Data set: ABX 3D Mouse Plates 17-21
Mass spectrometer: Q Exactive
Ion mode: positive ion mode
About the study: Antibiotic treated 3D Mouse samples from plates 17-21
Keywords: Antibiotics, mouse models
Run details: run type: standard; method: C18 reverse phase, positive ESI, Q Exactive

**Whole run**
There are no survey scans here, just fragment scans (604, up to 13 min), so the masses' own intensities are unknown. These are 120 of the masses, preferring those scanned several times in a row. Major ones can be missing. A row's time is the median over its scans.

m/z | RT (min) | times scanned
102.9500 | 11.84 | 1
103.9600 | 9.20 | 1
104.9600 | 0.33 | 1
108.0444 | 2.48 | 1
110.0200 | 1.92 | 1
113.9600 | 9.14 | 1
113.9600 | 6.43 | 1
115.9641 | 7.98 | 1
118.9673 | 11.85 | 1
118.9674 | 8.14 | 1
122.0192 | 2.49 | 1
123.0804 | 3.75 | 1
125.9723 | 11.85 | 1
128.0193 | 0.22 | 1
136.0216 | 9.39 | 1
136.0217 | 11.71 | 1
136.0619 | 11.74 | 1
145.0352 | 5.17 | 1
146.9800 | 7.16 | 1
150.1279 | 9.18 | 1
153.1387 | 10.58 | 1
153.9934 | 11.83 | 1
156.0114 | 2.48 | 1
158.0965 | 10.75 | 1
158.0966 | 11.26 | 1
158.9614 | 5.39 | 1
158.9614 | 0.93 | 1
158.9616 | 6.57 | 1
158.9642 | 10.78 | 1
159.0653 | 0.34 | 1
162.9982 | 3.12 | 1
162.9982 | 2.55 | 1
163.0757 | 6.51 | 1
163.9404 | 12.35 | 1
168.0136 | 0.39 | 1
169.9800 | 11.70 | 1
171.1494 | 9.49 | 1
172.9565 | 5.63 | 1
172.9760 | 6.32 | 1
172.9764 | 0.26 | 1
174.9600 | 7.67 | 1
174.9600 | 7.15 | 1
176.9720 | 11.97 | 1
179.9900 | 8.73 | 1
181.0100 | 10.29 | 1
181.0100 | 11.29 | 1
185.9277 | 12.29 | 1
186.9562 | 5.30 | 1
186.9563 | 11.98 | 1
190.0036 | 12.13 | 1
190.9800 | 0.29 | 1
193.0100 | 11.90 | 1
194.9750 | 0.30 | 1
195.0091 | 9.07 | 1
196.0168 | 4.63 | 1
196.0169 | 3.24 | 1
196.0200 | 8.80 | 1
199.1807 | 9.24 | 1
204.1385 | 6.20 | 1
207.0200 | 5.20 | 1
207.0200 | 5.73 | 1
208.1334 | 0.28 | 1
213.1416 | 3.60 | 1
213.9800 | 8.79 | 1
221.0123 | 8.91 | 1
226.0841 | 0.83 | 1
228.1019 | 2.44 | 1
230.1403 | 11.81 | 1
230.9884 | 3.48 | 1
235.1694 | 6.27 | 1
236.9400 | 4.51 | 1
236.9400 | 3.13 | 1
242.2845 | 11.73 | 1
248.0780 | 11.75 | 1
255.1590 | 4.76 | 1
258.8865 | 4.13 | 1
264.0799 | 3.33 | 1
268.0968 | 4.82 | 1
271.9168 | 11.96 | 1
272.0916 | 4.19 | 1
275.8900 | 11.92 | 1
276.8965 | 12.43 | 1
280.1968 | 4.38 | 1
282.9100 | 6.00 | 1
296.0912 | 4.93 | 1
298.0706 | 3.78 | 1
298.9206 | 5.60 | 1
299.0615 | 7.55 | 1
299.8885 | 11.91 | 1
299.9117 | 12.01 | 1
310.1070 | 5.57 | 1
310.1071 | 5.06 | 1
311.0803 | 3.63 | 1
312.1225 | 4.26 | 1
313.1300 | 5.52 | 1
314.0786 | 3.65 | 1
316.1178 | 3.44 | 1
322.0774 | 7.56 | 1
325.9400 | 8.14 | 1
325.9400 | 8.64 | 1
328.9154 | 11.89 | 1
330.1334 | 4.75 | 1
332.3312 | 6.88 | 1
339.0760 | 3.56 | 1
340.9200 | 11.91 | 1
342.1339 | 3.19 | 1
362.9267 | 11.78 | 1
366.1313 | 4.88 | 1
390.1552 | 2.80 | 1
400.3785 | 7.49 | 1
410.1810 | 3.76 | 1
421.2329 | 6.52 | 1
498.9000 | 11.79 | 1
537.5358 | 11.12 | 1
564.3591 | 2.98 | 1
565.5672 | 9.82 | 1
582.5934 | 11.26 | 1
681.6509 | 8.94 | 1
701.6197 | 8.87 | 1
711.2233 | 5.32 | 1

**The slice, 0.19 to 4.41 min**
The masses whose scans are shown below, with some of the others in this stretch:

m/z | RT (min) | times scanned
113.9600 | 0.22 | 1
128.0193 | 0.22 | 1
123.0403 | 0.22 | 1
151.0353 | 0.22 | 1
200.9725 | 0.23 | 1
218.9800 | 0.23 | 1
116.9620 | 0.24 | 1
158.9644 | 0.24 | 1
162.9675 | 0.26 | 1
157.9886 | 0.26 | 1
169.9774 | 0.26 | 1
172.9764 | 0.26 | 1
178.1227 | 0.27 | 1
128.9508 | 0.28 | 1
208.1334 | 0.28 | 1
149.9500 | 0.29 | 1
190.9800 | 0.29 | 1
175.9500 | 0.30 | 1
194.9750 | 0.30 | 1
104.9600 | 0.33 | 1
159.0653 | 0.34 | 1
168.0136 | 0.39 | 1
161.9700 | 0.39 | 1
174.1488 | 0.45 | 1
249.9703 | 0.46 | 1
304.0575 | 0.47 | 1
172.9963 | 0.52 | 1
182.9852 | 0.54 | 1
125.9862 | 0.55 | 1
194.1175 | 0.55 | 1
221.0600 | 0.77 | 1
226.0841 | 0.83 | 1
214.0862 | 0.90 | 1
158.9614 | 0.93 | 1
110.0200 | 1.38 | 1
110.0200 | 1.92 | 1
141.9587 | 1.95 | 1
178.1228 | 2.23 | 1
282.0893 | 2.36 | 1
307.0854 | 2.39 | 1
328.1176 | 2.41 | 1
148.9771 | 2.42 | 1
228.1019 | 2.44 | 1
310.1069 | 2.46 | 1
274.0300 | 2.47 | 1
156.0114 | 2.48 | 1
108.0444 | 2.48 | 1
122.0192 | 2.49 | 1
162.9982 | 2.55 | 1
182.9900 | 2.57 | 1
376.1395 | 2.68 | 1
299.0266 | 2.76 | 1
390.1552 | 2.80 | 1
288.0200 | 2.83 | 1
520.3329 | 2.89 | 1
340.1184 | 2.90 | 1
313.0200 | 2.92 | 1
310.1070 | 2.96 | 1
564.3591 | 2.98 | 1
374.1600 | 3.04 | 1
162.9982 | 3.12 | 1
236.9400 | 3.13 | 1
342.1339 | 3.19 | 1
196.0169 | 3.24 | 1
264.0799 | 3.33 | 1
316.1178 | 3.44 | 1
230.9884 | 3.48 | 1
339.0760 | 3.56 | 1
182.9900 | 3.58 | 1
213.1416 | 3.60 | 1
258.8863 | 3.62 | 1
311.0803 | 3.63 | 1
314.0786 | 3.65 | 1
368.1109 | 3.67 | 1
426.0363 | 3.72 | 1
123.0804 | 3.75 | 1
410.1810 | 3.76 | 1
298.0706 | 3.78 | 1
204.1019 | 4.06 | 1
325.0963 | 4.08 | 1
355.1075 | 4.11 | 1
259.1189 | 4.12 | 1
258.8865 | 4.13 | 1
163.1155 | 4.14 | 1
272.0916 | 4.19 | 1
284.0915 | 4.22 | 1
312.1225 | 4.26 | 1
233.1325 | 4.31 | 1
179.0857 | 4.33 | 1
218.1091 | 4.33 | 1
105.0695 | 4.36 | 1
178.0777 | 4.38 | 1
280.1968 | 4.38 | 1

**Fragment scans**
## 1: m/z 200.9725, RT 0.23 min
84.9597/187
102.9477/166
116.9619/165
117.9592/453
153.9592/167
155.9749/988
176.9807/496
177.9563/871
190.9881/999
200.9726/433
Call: Reads as inorganic or metal-containing ion. A better scan would help confirm this.

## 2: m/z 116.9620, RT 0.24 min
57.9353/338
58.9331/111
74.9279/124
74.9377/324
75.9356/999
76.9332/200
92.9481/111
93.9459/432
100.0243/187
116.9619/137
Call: Reads as inorganic or metal-containing ion.

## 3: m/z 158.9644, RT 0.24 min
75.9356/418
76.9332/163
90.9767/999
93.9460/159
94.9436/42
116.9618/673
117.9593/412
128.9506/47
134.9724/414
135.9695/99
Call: Reads as salt cluster ion.

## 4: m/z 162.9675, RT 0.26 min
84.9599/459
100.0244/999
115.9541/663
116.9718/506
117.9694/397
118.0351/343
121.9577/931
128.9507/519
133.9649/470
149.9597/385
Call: Reads as inorganic or metal-containing ion.

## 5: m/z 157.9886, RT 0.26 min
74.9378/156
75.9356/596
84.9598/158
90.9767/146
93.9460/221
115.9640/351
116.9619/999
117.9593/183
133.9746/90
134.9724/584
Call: Reads as inorganic or metal-containing ion.

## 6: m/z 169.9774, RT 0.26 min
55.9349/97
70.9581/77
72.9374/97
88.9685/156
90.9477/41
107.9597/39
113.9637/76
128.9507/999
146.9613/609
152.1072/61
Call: Reads as inorganic or metal-containing ion.

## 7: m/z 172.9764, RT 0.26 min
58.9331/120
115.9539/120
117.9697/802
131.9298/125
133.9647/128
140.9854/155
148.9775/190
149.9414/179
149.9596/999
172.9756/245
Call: Reads as inorganic or metal-containing ion.

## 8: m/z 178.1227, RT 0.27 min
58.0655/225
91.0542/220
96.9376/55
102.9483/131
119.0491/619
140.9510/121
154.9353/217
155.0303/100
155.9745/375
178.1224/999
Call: The ion is C11H16NO+.
Assigned peaks: m/z 178.1224 C11H16NO+ (precursor); m/z 119.0491 C8H7O+ loss of C3H9N; m/z 91.0542 C7H7+ loss of C4H9NO; m/z 58.0655 C3H8N+
Candidates for C11H16NO [M]+, with the chance of each: 0.23 trimethyl(phenacyl)azanium, C[N+](C)(C)CC(=O)c1ccccc1; 0.18 (3-formylphenyl)methyl-trimethylazanium, C[N+](C)(C)Cc1cccc(C=O)c1; 0.17 (2-formylphenyl)methyl-trimethylazanium, C[N+](C)(C)Cc1ccccc1C=O; 0.04 (4-formylphenyl)methyl-trimethylazanium, C[N+](C)(C)Cc1ccc(C=O)cc1; 0.38 something else

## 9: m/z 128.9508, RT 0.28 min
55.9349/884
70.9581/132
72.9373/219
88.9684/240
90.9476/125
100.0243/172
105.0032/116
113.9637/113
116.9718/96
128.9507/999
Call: Reads as inorganic or metal-containing ion.

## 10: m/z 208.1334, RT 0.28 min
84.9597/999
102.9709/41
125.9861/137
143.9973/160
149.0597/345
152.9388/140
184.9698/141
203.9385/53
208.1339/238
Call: Tentative composition C12H18NO2+. Much of the strong signal is not assigned to this ion.

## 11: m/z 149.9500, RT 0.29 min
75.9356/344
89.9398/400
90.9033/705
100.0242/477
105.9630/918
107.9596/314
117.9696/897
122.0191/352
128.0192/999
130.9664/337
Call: Reads as inorganic or metal-containing ion.

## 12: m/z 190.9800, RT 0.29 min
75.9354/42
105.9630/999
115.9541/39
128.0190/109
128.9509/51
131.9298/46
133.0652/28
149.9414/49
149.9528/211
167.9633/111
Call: Reads as inorganic or metal-containing ion.

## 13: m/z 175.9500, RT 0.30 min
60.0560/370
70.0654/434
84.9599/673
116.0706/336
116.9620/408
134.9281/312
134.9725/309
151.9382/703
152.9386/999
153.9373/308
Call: Reads as inorganic or metal-containing ion.

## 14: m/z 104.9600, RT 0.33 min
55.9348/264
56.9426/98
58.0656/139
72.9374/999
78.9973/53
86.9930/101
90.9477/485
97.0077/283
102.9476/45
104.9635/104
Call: Reads as inorganic or metal-containing ion.

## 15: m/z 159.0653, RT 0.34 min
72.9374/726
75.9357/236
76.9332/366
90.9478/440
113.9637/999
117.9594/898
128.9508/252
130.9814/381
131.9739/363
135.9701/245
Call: Reads as inorganic or metal-containing ion.

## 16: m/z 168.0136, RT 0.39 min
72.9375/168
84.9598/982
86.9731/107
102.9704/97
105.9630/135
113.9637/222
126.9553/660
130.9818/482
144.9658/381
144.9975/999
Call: Reads as inorganic or metal-containing ion.

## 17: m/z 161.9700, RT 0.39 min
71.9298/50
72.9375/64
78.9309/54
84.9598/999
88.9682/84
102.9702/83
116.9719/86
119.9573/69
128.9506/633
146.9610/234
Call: Reads as inorganic or metal-containing ion.

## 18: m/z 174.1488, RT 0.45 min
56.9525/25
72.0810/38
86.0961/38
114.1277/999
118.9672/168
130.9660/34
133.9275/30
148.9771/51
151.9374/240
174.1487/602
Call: Ion C9H20NO2+, likely [M+H]+ of C9H19NO2; structure open. Class: Carboxylic acids and derivatives. A better scan would help confirm this.
Assigned peaks: m/z 174.1487 C9H20NO2+ (precursor); m/z 114.1277 C7H16N+ loss of C2H4O2
Candidates for C9H19NO2 [M+H]+, with the chance of each: 0.26 Imagabalin, CCCC(C)CC(N)CC(=O)O; 0.74 something else

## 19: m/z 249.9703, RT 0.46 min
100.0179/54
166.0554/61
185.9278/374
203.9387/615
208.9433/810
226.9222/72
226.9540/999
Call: Reads as inorganic or metal-containing ion.

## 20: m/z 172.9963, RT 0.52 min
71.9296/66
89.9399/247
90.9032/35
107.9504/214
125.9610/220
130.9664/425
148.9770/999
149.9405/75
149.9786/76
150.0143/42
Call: Reads as inorganic or metal-containing ion.

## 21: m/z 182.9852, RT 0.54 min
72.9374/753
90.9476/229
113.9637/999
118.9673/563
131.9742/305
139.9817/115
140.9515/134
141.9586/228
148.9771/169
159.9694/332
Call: Reads as inorganic or metal-containing ion.

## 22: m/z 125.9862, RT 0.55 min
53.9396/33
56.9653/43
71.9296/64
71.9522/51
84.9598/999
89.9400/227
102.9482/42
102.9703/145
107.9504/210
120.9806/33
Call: Reads as inorganic or metal-containing ion.

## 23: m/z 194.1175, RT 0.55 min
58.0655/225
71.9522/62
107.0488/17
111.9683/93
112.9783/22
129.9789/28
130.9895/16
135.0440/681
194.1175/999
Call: Ion C11H16NO2+, likely [M]+ of C11H16NO2; structure open. A better scan would help confirm this.
Assigned peaks: m/z 194.1175 C11H16NO2+ (precursor); m/z 135.0440 C8H7O2+ loss of C3H9N; m/z 58.0655 C3H8N+
Candidates for C11H16NO2 [M]+, with the chance of each: 0.43 (4-carboxyphenyl)methyl-trimethylazanium, C[N+](C)(C)Cc1ccc(C(=O)O)cc1; 0.03 (3-carboxyphenyl)methyl-trimethylazanium, C[N+](C)(C)Cc1cccc(C(=O)O)c1; 0.54 something else

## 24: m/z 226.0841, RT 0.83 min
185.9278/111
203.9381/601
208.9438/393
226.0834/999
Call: Tentative composition C12H13NNaO2+. This ion alone may not settle the call. Much of the strong signal is not assigned to this ion.

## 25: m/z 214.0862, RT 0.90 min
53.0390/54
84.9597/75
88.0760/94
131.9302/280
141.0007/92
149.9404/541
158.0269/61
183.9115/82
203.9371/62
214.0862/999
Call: Not annotated.

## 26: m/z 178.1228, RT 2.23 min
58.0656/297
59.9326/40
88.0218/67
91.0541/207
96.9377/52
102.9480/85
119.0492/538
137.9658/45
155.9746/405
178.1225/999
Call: The ion is C11H16NO+.
Assigned peaks: m/z 178.1225 C11H16NO+ (precursor); m/z 119.0492 C8H7O+ loss of C3H9N; m/z 91.0541 C7H7+ loss of C4H9NO; m/z 58.0656 C3H8N+
Candidates for C11H16NO [M]+, with the chance of each: 0.23 trimethyl(phenacyl)azanium, C[N+](C)(C)CC(=O)c1ccccc1; 0.18 (3-formylphenyl)methyl-trimethylazanium, C[N+](C)(C)Cc1cccc(C=O)c1; 0.17 (2-formylphenyl)methyl-trimethylazanium, C[N+](C)(C)Cc1ccccc1C=O; 0.04 (4-formylphenyl)methyl-trimethylazanium, C[N+](C)(C)Cc1ccc(C=O)cc1; 0.38 something else

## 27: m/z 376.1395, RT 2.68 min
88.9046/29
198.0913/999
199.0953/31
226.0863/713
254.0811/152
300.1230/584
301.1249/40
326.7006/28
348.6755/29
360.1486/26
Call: Ion C19H22NO7+, likely [M+H]+ of C19H21NO7; structure open.
Assigned peaks: m/z 300.1230 C17H18NO4+ loss of C2H4O3; m/z 254.0811 C15H12NO3+; m/z 226.0863 C14H12NO2+; m/z 198.0913 C13H12NO+

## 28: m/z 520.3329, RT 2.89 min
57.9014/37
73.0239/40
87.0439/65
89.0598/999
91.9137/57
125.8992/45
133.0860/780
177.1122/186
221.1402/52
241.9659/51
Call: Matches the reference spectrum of undecaethylene glycol. Formula C22H46O12, ion [M+NH4]+, structure OCCOCCOCCOCCOCCOCCOCCOCCOCCOCCOCCO. Stereochemistry is not determined.
Assigned peaks: m/z 177.1122 C8H17O4+; m/z 133.0860 C6H13O3+; m/z 89.0598 C4H9O2+; m/z 87.0439 C4H7O2+

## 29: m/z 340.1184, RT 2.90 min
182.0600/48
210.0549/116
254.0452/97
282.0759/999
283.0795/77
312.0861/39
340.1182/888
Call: Tentative composition C19H18NO5+.
Assigned peaks: m/z 340.1182 C19H18NO5+ (precursor); m/z 282.0759 C16H12NO4+ loss of C3H6O; m/z 254.0452 C14H8NO4+ loss of C5H10O; m/z 210.0549 C13H8NO2+; m/z 182.0600 C12H8NO+

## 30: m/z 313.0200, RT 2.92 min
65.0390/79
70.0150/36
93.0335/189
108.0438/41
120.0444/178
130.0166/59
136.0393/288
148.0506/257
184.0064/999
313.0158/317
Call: Unassigned.

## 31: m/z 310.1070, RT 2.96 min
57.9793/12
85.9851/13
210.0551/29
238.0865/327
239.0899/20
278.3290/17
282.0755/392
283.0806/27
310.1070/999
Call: Tentative composition C18H16NO4+.
Assigned peaks: m/z 310.1070 C18H16NO4+ (precursor); m/z 282.0755 C16H12NO4+ loss of C2H4; m/z 238.0865 C15H12NO2+ loss of C3H4O2; m/z 210.0551 C13H8NO2+

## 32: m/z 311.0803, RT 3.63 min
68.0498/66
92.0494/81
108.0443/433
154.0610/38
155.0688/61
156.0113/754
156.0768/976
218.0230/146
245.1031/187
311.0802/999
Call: [M+H]+ of Sulfadimethoxine (C12H14N4O4S); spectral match. COc1cc(NS(=O)(=O)c2ccc(N)cc2)nc(OC)n1 The spectrum does not separate it from Sulfadoxine (COc1ncnc(NS(=O)(=O)c2ccc(N)cc2)c1OC). Compound class: Benzene and substituted derivatives.
Assigned peaks: m/z 311.0802 C12H15N4O4S+ (precursor); m/z 245.1031 C12H13N4O2+ loss of H2O2S; m/z 218.0230 C6H8N3O4S+ loss of C6H7N; m/z 156.0768 C6H10N3O2+; m/z 156.0113 C6H6NO2S+; m/z 154.0610 C6H8N3O2+; m/z 108.0443 C6H6NO+; m/z 92.0494 C6H6N+

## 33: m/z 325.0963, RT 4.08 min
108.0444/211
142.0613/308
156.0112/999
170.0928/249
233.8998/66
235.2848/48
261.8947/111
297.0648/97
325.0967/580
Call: Ion C13H17N4O4S+, likely [M+H]+ of C13H16N4O4S; structure open. Class: Benzene and substituted derivatives.
Assigned peaks: m/z 325.0967 C13H17N4O4S+ (precursor); m/z 297.0648 C11H13N4O4S+ loss of C2H4; m/z 170.0928 C7H12N3O2+; m/z 156.0112 C6H6NO2S+; m/z 142.0613 C5H8N3O2+; m/z 108.0444 C6H6NO+
Candidates for C13H16N4O4S [M+H]+, with the chance of each: 0.09 CCOc1nc(NS(=O)(=O)c2ccc(N)cc2)cc(OC)n1 (in silico); 0.05 CCOc1cc(NS(=O)(=O)c2ccc(N)cc2)nc(OC)n1 (in silico); 0.03 CCOc1cc(OC)nc(NS(=O)(=O)c2ccc(N)cc2)n1 (in silico); 0.83 something else

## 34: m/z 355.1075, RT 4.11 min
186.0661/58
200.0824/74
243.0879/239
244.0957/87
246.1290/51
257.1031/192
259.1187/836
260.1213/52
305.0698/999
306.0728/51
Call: Ion C14H19N4O5S+, likely [M+H]+ of C14H18N4O5S; structure open.
Assigned peaks: m/z 305.0698 C13H13N4O3S+; m/z 259.1187 C13H15N4O2+ loss of CH4O3S; m/z 257.1031 C13H13N4O2+; m/z 243.0879 C12H11N4O2+; m/z 200.0824 C11H10N3O+; m/z 186.0661 C10H8N3O+

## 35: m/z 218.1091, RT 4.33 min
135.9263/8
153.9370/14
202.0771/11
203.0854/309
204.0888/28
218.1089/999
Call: Formula candidates: C12H13FN3+ 0.47.

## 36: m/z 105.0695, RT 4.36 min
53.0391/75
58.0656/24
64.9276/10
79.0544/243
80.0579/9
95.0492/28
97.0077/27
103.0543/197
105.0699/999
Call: The ion is C8H9+.
Assigned peaks: m/z 105.0699 C8H9+ (precursor); m/z 79.0544 C6H7+ loss of C2H2; m/z 53.0391 C4H5+ loss of C4H4

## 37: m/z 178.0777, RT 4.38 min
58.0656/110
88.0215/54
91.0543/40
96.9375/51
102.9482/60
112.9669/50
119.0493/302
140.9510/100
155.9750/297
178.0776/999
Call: No annotation.

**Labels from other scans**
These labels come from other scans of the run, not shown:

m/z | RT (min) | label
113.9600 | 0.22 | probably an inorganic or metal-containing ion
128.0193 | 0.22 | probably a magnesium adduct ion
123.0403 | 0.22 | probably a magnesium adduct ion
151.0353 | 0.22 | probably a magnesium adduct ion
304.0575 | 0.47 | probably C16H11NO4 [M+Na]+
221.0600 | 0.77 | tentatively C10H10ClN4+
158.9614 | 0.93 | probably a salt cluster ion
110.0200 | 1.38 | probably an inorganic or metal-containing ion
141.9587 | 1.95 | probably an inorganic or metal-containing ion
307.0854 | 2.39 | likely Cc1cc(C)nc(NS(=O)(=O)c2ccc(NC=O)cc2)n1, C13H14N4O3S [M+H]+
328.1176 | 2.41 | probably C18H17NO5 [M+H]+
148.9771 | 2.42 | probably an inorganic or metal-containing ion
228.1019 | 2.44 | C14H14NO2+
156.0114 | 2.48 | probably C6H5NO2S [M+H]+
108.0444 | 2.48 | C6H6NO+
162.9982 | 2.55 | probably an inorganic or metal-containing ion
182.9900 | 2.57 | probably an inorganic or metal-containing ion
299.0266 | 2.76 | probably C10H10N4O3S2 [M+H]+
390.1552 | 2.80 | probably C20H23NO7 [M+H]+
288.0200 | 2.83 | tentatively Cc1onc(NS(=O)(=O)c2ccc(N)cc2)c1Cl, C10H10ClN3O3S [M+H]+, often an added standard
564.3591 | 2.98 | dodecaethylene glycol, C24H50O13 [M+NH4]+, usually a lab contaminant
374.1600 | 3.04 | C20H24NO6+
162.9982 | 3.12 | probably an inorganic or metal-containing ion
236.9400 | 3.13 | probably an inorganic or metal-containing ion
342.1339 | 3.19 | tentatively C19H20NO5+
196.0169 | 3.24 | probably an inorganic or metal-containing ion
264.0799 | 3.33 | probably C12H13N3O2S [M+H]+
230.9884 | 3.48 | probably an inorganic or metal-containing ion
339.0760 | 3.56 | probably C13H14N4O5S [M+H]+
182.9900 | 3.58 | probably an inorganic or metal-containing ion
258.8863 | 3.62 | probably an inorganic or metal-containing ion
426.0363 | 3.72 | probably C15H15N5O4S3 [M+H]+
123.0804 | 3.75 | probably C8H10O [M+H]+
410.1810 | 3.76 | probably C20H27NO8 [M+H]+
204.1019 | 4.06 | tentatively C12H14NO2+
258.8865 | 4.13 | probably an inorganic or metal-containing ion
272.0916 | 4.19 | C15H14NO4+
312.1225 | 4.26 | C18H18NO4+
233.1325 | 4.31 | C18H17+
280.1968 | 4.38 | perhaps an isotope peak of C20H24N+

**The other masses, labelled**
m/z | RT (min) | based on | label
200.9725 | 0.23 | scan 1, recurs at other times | probably an inorganic or metal-containing ion (perhaps background, or a peak's tail)
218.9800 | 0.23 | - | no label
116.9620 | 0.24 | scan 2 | probably an inorganic or metal-containing ion
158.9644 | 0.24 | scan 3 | probably a salt cluster ion
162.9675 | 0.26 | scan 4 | probably an inorganic or metal-containing ion
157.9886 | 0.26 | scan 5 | probably an inorganic or metal-containing ion
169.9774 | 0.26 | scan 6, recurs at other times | probably an inorganic or metal-containing ion (perhaps background, or a peak's tail)
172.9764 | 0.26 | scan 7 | probably an inorganic or metal-containing ion
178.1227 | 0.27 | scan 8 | C11H16NO+
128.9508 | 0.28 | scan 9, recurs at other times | probably an inorganic or metal-containing ion (perhaps background, or a peak's tail)
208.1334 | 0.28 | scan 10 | tentatively C12H18NO2+ (the spectrum may be mixed)
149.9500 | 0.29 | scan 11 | probably an inorganic or metal-containing ion
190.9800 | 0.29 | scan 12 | probably an inorganic or metal-containing ion
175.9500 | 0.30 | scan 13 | probably an inorganic or metal-containing ion
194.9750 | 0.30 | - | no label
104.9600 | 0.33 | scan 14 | probably an inorganic or metal-containing ion
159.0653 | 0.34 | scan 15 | probably an inorganic or metal-containing ion
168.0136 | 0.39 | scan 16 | probably an inorganic or metal-containing ion
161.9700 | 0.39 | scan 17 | probably an inorganic or metal-containing ion
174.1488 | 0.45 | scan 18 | probably C9H19NO2 [M+H]+
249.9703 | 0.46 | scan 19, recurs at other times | probably an inorganic or metal-containing ion (perhaps background, or a peak's tail)
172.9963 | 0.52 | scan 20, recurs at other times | probably an inorganic or metal-containing ion (perhaps background, or a peak's tail)
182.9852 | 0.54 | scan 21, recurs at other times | probably an inorganic or metal-containing ion (perhaps background, or a peak's tail)
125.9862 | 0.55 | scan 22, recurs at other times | probably an inorganic or metal-containing ion (perhaps background, or a peak's tail)
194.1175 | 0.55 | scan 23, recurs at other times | probably C11H16NO2 [M]+ (perhaps background, or a peak's tail)
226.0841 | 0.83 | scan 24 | tentatively C12H13NNaO2+ (the spectrum may be mixed)
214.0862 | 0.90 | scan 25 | no label
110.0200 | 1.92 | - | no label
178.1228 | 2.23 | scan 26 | C11H16NO+
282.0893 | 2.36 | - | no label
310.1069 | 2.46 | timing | probably [M+H-H2O]+ of the molecule that gives 328.1176 (C18H17NO5)
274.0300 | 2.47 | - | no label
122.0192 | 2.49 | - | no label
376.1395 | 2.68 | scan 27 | probably C19H21NO7 [M+H]+
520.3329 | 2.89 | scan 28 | putatively undecaethylene glycol, C22H46O12 [M+NH4]+, usually a lab contaminant
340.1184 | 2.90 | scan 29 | tentatively C19H18NO5+
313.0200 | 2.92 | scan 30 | no label
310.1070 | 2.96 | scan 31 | tentatively C18H16NO4+
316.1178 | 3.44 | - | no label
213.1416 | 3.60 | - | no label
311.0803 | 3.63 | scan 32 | putatively Sulfadimethoxine or an isomer, C12H14N4O4S [M+H]+, often an added standard
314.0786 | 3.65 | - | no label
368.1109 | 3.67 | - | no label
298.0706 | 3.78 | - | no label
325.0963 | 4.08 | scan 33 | probably C13H16N4O4S [M+H]+
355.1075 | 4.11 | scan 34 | probably C14H18N4O5S [M+H]+
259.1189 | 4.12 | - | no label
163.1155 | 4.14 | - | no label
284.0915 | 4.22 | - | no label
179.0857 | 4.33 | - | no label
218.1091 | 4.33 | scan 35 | no label
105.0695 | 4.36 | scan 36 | C8H9+
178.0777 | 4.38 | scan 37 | no label

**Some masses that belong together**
- At 2.41 min, 2 masses probably come from one molecule, C18H17NO5: 328.1176 [M+H]+ and 310.1069 [M+H-H2O]+.